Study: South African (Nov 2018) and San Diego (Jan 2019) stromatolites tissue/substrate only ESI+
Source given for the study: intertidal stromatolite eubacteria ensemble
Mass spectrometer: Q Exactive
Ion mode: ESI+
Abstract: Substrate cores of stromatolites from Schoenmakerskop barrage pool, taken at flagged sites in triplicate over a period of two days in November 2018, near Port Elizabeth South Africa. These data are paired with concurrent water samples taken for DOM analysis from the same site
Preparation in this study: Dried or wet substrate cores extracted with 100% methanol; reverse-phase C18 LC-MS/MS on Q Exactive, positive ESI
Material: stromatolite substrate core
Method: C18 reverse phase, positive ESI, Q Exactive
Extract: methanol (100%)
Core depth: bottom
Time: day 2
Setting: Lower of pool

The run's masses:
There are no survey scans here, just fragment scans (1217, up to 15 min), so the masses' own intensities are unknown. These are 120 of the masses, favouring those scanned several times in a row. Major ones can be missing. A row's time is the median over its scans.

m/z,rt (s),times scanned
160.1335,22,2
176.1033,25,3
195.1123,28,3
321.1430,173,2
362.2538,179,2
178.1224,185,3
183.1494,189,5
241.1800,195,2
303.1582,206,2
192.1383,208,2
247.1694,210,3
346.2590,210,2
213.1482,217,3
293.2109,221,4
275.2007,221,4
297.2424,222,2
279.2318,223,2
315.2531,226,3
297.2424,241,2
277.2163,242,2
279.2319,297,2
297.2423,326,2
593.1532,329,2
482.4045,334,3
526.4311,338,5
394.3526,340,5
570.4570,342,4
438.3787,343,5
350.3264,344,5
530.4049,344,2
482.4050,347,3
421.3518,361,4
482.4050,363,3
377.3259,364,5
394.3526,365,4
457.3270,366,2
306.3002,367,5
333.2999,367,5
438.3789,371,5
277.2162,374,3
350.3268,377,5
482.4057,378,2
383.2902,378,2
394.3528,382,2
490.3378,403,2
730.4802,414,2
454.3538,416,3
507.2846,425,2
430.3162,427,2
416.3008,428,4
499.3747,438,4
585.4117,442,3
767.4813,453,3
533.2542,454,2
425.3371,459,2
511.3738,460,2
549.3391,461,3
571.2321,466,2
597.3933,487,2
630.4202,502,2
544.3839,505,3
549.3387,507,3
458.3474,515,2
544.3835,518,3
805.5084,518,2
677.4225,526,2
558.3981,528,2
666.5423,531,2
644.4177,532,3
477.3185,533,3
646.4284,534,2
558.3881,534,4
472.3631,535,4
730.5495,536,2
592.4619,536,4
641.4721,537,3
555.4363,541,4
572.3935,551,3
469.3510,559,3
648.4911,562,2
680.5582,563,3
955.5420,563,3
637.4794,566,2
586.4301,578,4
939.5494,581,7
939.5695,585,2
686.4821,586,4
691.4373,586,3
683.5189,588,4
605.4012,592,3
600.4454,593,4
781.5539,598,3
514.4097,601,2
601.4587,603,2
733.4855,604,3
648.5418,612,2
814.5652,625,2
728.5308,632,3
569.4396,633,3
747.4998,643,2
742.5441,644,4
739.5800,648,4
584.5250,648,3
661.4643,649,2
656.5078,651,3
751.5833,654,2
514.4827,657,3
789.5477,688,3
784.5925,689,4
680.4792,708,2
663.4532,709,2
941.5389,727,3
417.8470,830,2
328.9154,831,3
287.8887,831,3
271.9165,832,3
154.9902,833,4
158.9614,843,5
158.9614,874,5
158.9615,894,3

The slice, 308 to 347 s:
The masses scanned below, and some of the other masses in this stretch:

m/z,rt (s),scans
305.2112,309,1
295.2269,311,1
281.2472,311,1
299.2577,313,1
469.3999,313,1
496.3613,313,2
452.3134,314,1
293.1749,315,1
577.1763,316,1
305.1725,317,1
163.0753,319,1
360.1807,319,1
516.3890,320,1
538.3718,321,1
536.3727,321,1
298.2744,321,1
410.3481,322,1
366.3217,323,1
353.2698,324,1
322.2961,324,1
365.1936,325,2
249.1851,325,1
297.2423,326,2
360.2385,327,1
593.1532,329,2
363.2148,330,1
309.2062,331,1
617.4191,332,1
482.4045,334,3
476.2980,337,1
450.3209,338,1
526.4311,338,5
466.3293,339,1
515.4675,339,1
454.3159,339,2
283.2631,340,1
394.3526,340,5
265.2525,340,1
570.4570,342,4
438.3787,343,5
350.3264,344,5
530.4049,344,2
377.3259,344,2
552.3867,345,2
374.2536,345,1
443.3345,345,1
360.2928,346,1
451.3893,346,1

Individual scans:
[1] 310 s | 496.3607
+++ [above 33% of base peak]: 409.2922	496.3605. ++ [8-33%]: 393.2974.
Best ion formula, uncertain: C26H51NNaO6+. A better scan would help confirm this. (p = 0.73).
Peaks: 393.2974 C22H42NaO4+; 409.2922 C22H42NaO5+ (C4H9NO lost); 496.3605 C26H51NNaO6+ (precursor)

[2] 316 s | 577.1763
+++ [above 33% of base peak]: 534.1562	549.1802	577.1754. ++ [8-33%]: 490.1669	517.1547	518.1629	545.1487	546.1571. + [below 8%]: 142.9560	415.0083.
Formula only (level 4): C24H32O16, [M+H]+.
Peaks: 490.1669 C21H30O13+•; 517.1547 C22H29O14+ (C2H4O2 lost); 518.1629 C22H30O14+•; 534.1562 C22H30O15+•; 545.1487 C23H29O15+ (CH4O lost); 546.1571 C23H30O15+•; 549.1802 C23H33O15+ (CO lost); 577.1754 C24H33O16+ (precursor)

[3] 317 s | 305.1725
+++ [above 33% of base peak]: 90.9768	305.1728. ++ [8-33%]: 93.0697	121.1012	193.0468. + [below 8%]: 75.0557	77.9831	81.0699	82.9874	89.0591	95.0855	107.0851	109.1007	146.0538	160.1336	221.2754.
By mass alone: 160.1336 C8H18NO2+, 121.1012 C9H13+, 109.1007 C8H13+, 107.0851 C8H11+, 95.0855 C7H11+, 93.0697 C7H9+, 89.0591 C4H9O2+, 81.0699 C6H9+, 75.0557 C2H7N2O+. Possible markers: 89.0591 (polyethylene glycol unit).

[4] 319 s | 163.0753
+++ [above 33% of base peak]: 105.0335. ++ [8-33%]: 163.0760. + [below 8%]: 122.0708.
Likely formula C10H10O2 ([M+H]+, ion C10H11O2+). (p = 0.90).
Peaks: 105.0335 C7H5O+ (C3H6O lost); 163.0760 C10H11O2+ (precursor)

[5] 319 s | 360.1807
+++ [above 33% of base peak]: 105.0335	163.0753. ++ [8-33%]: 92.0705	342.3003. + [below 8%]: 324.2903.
Best ion formula, uncertain: C20H26NO5+. (p = 0.87).
Chance of each structure for C20H22O5 [M+NH4]+: 0.13 Di(propylene glycol) dibenzoate, CC(COCC(C)OC(=O)c1ccccc1)OC(=O)c1ccccc1; 0.87 not listed
Peaks: 92.0705 C3H10NO2+; 105.0335 C7H5O+; 163.0753 C10H11O2+

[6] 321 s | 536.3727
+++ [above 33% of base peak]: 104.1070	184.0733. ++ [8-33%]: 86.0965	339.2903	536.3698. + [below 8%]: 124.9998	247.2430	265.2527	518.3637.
[M+H]+ of LPC 19:1, C27H54NO7P (rule-based lipid annotation).
Peaks: 86.0965 C5H12N+; 104.1070 C5H14NO+; 124.9998 C2H6O4P+; 184.0733 C5H15NO4P+; 247.2430 C18H31+; 265.2527 C18H33O+; 339.2903 C21H39O3+; 536.3698 C27H55NO7P+ (precursor)

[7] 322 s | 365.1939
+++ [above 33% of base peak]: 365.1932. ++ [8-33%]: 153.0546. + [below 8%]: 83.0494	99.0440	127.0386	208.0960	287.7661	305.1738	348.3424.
Likely formula C18H30O6 ([M+Na]+, ion C18H30NaO6+). (p = 0.74).
Peaks: 83.0494 C5H7O+; 99.0440 C5H7O2+; 127.0386 C6H7O3+; 153.0546 C8H9O3+; 305.1738 C18H25O4+; 365.1932 C18H30NaO6+ (precursor)

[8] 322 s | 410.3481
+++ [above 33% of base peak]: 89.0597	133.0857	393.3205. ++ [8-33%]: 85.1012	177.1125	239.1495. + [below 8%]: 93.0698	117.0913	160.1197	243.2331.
Tentatively 2-[2-[2-[2-(2-undecoxyethoxy)ethoxy]ethoxy]ethoxy]ethanol, CCCCCCCCCCCOCCOCCOCCOCCOCCO or a related isomer (C21H44O6, [M+NH4]+). (p = 0.65). Likely class: Organooxygen compounds.
Peaks: 85.1012 C6H13+; 93.0698 C7H9+; 117.0913 C6H13O2+; 239.1495 C10H23O6+; 393.3205 C21H45O6+ (NH3 lost)

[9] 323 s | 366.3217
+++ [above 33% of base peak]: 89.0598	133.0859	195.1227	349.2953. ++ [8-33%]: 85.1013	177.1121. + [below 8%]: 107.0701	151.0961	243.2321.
Likely formula C19H40O5 ([M+NH4]+, ion C19H44NO5+). (p = 0.98). Likely class: Organooxygen compounds.
Chance of each structure for C19H40O5 [M+NH4]+: 0.49 2-[2-[2-(2-undecoxyethoxy)ethoxy]ethoxy]ethanol, CCCCCCCCCCCOCCOCCOCCOCCO; 0.51 not listed
Peaks: 85.1013 C6H13+; 107.0701 C4H11O3+; 151.0961 C6H15O4+; 195.1227 C8H19O5+; 349.2953 C19H41O5+ (NH3 lost)

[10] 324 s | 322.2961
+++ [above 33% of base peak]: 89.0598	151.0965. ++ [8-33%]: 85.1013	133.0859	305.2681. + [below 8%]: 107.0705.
Tentatively 2-[2-(2-undecoxyethoxy)ethoxy]ethanol, CCCCCCCCCCCOCCOCCOCCO or a related isomer (C17H36O4, [M+NH4]+). (p = 0.69). Likely class: Organooxygen compounds.
Peaks: 85.1013 C6H13+; 107.0705 C4H11O3+; 151.0965 C6H15O4+; 305.2681 C17H37O4+ (NH3 lost)

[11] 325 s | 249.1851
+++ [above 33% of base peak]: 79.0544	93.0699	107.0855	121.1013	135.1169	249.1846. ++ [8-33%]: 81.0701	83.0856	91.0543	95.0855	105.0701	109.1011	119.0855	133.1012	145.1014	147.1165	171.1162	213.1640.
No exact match. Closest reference: FA 18:3;O ([M+H-H2O]+ 277.2162), shifted by -28.0313 (-C2H4). That gives C16H25O2+. The formula is firmer than the structure.
Peaks: 79.0544 C6H7+; 81.0701 C6H9+; 83.0856 C6H11+; 91.0543 C7H7+; 93.0699 C7H9+; 95.0855 C7H11+; 105.0701 C8H9+; 107.0855 C8H11+; 109.1011 C8H13+; 119.0855 C9H11+; 121.1013 C9H13+; 133.1012 C10H13+; 135.1169 C10H15+; 145.1014 C11H13+; 147.1165 C11H15+; 171.1162 C13H15+; 249.1846 C16H25O2+ (precursor)

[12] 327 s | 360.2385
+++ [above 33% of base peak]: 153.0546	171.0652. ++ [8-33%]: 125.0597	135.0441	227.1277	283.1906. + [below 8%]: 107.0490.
Elutes with scan 7, and the two masses fit one molecule, C18H30O6, as [M+Na]+ there and [M+NH4]+ here. That would make the ion C18H34NO6+.
Peaks: 107.0490 C7H7O+; 125.0597 C7H9O2+; 135.0441 C8H7O2+; 153.0546 C8H9O3+; 171.0652 C8H11O4+; 227.1277 C12H19O4+; 283.1906 C16H27O4+ (C2H7NO2 lost)

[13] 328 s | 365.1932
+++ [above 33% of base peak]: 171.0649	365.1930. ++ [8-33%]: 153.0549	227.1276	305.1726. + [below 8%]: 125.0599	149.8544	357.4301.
Likely formula C18H30O6 ([M+Na]+, ion C18H30NaO6+). (p = 0.81).
Peaks: 125.0599 C7H9O2+; 153.0549 C8H9O3+; 171.0649 C8H11O4+; 227.1276 C12H19O4+; 305.1726 C16H26NaO4+ (C2H4O2 lost); 365.1930 C18H30NaO6+ (precursor)

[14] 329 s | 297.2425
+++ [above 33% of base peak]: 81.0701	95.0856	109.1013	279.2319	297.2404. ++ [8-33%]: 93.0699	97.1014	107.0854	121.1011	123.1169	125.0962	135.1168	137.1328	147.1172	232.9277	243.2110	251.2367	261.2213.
Level 3: C18H32O3 | [M+H]+ | FA 18:2;O or isomer. The places of the oxygens and of any double bond are not determined. Belongs to fatty acid.
Peaks: 81.0701 C6H9+; 93.0699 C7H9+; 95.0856 C7H11+; 97.1014 C7H13+; 107.0854 C8H11+; 109.1013 C8H13+; 121.1011 C9H13+; 123.1169 C9H15+; 125.0962 C8H13O+; 135.1168 C10H15+; 137.1328 C10H17+; 147.1172 C11H15+; 243.2110 C18H27+ (3 H2O lost); 261.2213 C18H29O+ (2 H2O lost); 279.2319 C18H31O2+ (H2O lost); 297.2404 C18H33O3+ (precursor)

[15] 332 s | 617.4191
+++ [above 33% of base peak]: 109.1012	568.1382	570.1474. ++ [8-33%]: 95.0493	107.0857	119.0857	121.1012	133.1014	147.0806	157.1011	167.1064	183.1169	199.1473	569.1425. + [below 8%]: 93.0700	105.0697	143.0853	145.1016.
Likely formula C40H56O5 ([M+H]+, ion C40H57O5+). (p = 0.91). Likely class: Prenol lipids.
Chance of each structure for C40H56O5 [M+H]+: 0.44 Fucoxanthinol, CC(C=C=C1C(C)(C)CC(O)CC1(C)O)=CC=CC(C)=CC=CC=C(C)C=CC=C(C)C(=O)CC12OC1(C)CC(O)CC2(C)C; 0.05 Allenicmytiloxanthin, CC(C=C=C1C(C)(C)CC(O)CC1(C)O)=CC=CC(C)=CC=CC=C(C)C=CC=C(C)C(O)=CC(=O)C1(C)CC(O)CC1(C)C; 0.05 CC(C=CC=C(C)C=CC12OC1(C)CC(O)CC2(C)C)=CC=CC=C(C)C=CC=C(C=C=C1C(C)(C)CC(O)CC1(C)O)CO; 0.46 not listed
Peaks: 93.0700 C7H9+; 95.0493 C6H7O+; 105.0697 C8H9+; 107.0857 C8H11+; 109.1012 C8H13+; 119.0857 C9H11+; 121.1012 C9H13+; 133.1014 C10H13+; 143.0853 C11H11+; 145.1016 C11H13+; 147.0806 C10H11O+; 157.1011 C12H13+; 167.1064 C10H15O2+; 183.1169 C14H15+; 199.1473 C15H19+

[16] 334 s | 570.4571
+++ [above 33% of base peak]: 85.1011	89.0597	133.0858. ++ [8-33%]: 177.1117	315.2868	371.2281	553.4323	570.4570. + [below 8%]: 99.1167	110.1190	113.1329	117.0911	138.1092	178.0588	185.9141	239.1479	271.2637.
Likely formula C29H60O9 ([M+NH4]+, ion C29H64NO9+). (p = 0.91). Likely class: Organooxygen compounds.
Chance of each structure for C29H60O9 [M+NH4]+: 0.26 CCCCCCCCCCCC(C)OCCOCCOCCOCCOCCOCCOCCOCCO; 0.14 CCCCCCCCCCCCCOCCOCCOCCOCCOCCOCCOCCOCCO; 0.04 CCCCCCCCCCC(CC)OCCOCCOCCOCCOCCOCCOCCOCCO (in silico); 0.03 CCCCCCC(CCCCCC)OCCOCCOCCOCCOCCOCCOCCOCCO (in silico); 0.53 not listed
Peaks: 85.1011 C6H13+; 89.0597 C4H9O2+; 99.1167 C7H15+; 113.1329 C8H17+; 117.0911 C6H13O2+; 133.0858 C6H13O3+; 177.1117 C8H17O4+; 239.1479 C10H23O6+; 271.2637 C17H35O2+; 371.2281 C16H35O9+; 553.4323 C29H61O9+ (NH3 lost); 570.4570 C29H64NO9+ (precursor)

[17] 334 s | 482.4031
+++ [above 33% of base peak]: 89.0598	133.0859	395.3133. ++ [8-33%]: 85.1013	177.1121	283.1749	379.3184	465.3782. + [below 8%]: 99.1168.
Likely formula C25H52O7 ([M+NH4]+, ion C25H56NO7+). (p = 0.92). Likely class: Organooxygen compounds. A better scan would help confirm this.
Peaks: 85.1013 C6H13+; 99.1168 C7H15+; 283.1749 C12H27O7+; 465.3782 C25H53O7+ (NH3 lost)

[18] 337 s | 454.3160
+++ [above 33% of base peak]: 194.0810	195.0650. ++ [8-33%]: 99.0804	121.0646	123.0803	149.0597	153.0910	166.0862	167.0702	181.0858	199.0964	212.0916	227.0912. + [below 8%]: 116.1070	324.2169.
Likely formula C25H43NO6 ([M+H]+, ion C25H44NO6+). Another ion of the same compound would help confirm this. (p = 0.83).
Peaks: 99.0804 C6H11O+; 116.1070 C6H14NO+; 121.0646 C8H9O+; 123.0803 C8H11O+; 149.0597 C9H9O2+; 153.0910 C9H13O2+; 166.0862 C9H12NO2+; 167.0702 C9H11O3+; 181.0858 C10H13O3+; 194.0810 C10H12NO3+; 195.0650 C10H11O4+; 199.0964 C10H15O4+; 212.0916 C10H14NO4+; 227.0912 C11H15O5+; 324.2169 C18H30NO4+

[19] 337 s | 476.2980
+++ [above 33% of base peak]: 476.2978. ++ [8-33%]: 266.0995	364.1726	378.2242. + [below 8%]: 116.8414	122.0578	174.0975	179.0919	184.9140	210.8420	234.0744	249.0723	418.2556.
Appears at about the same time as scan 18, and the two masses fit one molecule, C25H43NO6, as [M+H]+ there and [M+Na]+ here. That would make the ion C25H43NNaO6+.
Peaks: 122.0578 C5H9NNaO+; 179.0919 C7H15O5+; 234.0744 C10H13NNaO4+; 249.0723 C11H14NaO5+; 266.0995 C11H17NNaO5+; 364.1726 C17H27NNaO6+; 378.2242 C19H33NNaO5+ (C6H10O lost); 418.2556 C22H37NNaO5+ (C3H6O lost); 476.2978 C25H43NNaO6+ (precursor)

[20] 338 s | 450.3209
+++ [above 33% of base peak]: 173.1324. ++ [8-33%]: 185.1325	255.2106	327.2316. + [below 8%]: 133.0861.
The ion is C26H44NO5+. (p = 1.00). Likely class: Prenol lipids.
Peaks: 173.1324 C13H17+; 185.1325 C14H17+; 255.2106 C19H27+

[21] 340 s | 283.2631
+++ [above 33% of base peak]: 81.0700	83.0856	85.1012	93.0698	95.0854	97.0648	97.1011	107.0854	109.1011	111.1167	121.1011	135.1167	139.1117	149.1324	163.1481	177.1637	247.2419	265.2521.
The ion is C18H35O2+. (p = 1.00).
Peaks: 81.0700 C6H9+; 83.0856 C6H11+; 85.1012 C6H13+; 93.0698 C7H9+; 95.0854 C7H11+; 97.0648 C6H9O+; 97.1011 C7H13+; 107.0854 C8H11+; 109.1011 C8H13+; 111.1167 C8H15+; 121.1011 C9H13+; 135.1167 C10H15+; 139.1117 C9H15O+; 149.1324 C11H17+; 247.2419 C18H31+ (2 H2O lost); 265.2521 C18H33O+ (H2O lost)

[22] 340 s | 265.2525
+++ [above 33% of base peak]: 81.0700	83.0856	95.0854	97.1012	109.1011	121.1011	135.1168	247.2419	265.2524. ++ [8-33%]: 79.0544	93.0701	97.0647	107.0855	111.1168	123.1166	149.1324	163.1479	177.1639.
The ion is C18H33O+. (p = 1.00). Likely class: Fatty Acyls.
Peaks: 79.0544 C6H7+; 81.0700 C6H9+; 83.0856 C6H11+; 93.0701 C7H9+; 95.0854 C7H11+; 97.0647 C6H9O+; 97.1012 C7H13+; 107.0855 C8H11+; 109.1011 C8H13+; 111.1168 C8H15+; 121.1011 C9H13+; 123.1166 C9H15+; 135.1168 C10H15+; 149.1324 C11H17+; 163.1479 C12H19+; 177.1639 C13H21+ (C5H12O lost); 247.2419 C18H31+ (H2O lost); 265.2524 C18H33O+ (precursor)

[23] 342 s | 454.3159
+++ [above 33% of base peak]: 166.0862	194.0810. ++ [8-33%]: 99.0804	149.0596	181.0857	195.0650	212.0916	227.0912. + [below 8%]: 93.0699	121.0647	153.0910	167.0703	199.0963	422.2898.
Best ion formula, uncertain: C25H44NO6+. Another ion of the same compound would help confirm this. (p = 0.61).
Peaks: 93.0699 C7H9+; 99.0804 C6H11O+; 121.0647 C8H9O+; 149.0596 C9H9O2+; 153.0910 C9H13O2+; 166.0862 C9H12NO2+; 167.0703 C9H11O3+; 181.0857 C10H13O3+; 194.0810 C10H12NO3+; 195.0650 C10H11O4+; 199.0963 C10H15O4+; 212.0916 C10H14NO4+; 227.0912 C11H15O5+; 422.2898 C24H40NO5+ (CH4O lost)

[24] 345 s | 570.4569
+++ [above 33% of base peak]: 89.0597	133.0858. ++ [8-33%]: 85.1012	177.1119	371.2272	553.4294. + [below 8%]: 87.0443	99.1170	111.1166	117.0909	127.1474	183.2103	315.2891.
Likely formula C29H60O9 ([M+NH4]+, ion C29H64NO9+). (p = 0.97). Likely class: Organooxygen compounds.
Chance of each structure for C29H60O9 [M+NH4]+: 0.24 CCCCCCCCCCCCCOCCOCCOCCOCCOCCOCCOCCOCCO; 0.04 CCCCCCCCCCCCOCCOCCOCCOCCOCCOCCOCCOCCOC; 0.03 CC(C)CCCCCCCCCCOCCOCCOCCOCCOCCOCCOCCOCCO; 0.69 not listed
Peaks: 85.1012 C6H13+; 87.0443 C4H7O2+; 89.0597 C4H9O2+; 99.1170 C7H15+; 111.1166 C8H15+; 117.0909 C6H13O2+; 127.1474 C9H19+; 133.0858 C6H13O3+; 177.1119 C8H17O4+; 183.2103 C13H27+; 371.2272 C16H35O9+; 553.4294 C29H61O9+ (NH3 lost)

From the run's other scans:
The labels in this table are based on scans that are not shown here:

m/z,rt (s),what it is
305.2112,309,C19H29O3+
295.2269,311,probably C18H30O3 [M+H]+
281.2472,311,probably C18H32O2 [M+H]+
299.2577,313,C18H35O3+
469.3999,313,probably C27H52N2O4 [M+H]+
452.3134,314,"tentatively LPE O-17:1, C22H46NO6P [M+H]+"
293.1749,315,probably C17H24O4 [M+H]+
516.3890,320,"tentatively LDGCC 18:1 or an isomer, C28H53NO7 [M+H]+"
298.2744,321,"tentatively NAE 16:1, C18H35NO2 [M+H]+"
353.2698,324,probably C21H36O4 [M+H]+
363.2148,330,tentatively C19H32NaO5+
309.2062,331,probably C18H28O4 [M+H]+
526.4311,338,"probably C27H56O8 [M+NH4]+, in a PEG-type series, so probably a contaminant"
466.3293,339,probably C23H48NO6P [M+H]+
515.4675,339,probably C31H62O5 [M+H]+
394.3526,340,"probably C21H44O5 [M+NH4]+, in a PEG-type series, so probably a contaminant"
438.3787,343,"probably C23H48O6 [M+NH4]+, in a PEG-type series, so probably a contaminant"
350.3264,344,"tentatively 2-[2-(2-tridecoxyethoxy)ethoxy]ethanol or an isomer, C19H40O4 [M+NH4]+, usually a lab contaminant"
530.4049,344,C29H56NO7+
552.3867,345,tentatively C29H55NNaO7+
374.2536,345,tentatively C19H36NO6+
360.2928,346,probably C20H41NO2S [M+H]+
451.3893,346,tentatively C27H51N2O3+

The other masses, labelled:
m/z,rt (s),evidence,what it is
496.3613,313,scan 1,tentatively C26H51NNaO6+
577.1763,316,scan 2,probably C24H32O16 [M+H]+
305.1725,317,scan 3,no label
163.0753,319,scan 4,probably C10H10O2 [M+H]+
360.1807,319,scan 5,tentatively C20H26NO5+
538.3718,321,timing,probably [M+Na]+ of the molecule that gives 516.3890 (tentatively LDGCC 18:1 or an isomer)
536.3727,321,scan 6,"LPC 19:1, C27H54NO7P [M+H]+"
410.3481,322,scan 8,"tentatively 2-[2-[2-[2-(2-undecoxyethoxy)ethoxy]ethoxy]ethoxy]ethanol or an isomer, C21H44O6 [M+NH4]+, usually a lab contaminant"
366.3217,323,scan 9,probably C19H40O5 [M+NH4]+
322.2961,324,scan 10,"tentatively 2-[2-(2-undecoxyethoxy)ethoxy]ethanol or an isomer, C17H36O4 [M+NH4]+, usually a lab contaminant"
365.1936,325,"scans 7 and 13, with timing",probably [M+Na]+ of the molecule that gives 360.2385 (C18H30O6)
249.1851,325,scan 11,C16H25O2+
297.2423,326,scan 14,"tentatively FA 18:2;O or an isomer, C18H32O3 [M+H]+"
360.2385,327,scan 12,probably C18H30O6 [M+NH4]+
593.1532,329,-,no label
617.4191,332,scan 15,probably C40H56O5 [M+H]+
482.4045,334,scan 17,"probably C25H52O7 [M+NH4]+, in a PEG-type series, so probably a contaminant"
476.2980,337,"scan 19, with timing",probably [M+Na]+ of the molecule that gives 454.3159 (C25H43NO6)
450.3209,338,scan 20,C26H44NO5+
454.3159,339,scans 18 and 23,probably C25H43NO6 [M+H]+
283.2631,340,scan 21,C18H35O2+
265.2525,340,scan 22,C18H33O+
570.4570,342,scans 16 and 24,"probably C29H60O9 [M+NH4]+, in a PEG-type series, so probably a contaminant"
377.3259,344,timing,"probably [M+H]+ of the molecule that gives 394.3526 (C21H44O5), in a PEG-type series, so probably a contaminant"
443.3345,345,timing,"probably [M+Na]+ of the molecule that gives 438.3787 (C23H48O6), in a PEG-type series, so probably a contaminant"

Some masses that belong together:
- At 320 s, 2 masses probably come from one molecule, tentatively LDGCC 18:1 or an isomer (C28H53NO7): 516.3890 [M+H]+ and 538.3718 [M+Na]+.
- At 327 s, 2 masses probably come from one molecule, C18H30O6: 360.2385 [M+NH4]+ and 365.1936 [M+Na]+.
- At 339 s, 2 masses probably come from one molecule, C25H43NO6: 454.3159 [M+H]+ and 476.2980 [M+Na]+.
- At 340 s, 2 masses probably come from one molecule, C21H44O5, in a PEG-type series, so probably a contaminant: 394.3526 [M+NH4]+ and 377.3259 [M+H]+.
- At 343 s, 2 masses probably come from one molecule, C23H48O6, in a PEG-type series, so probably a contaminant: 438.3787 [M+NH4]+ and 443.3345 [M+Na]+.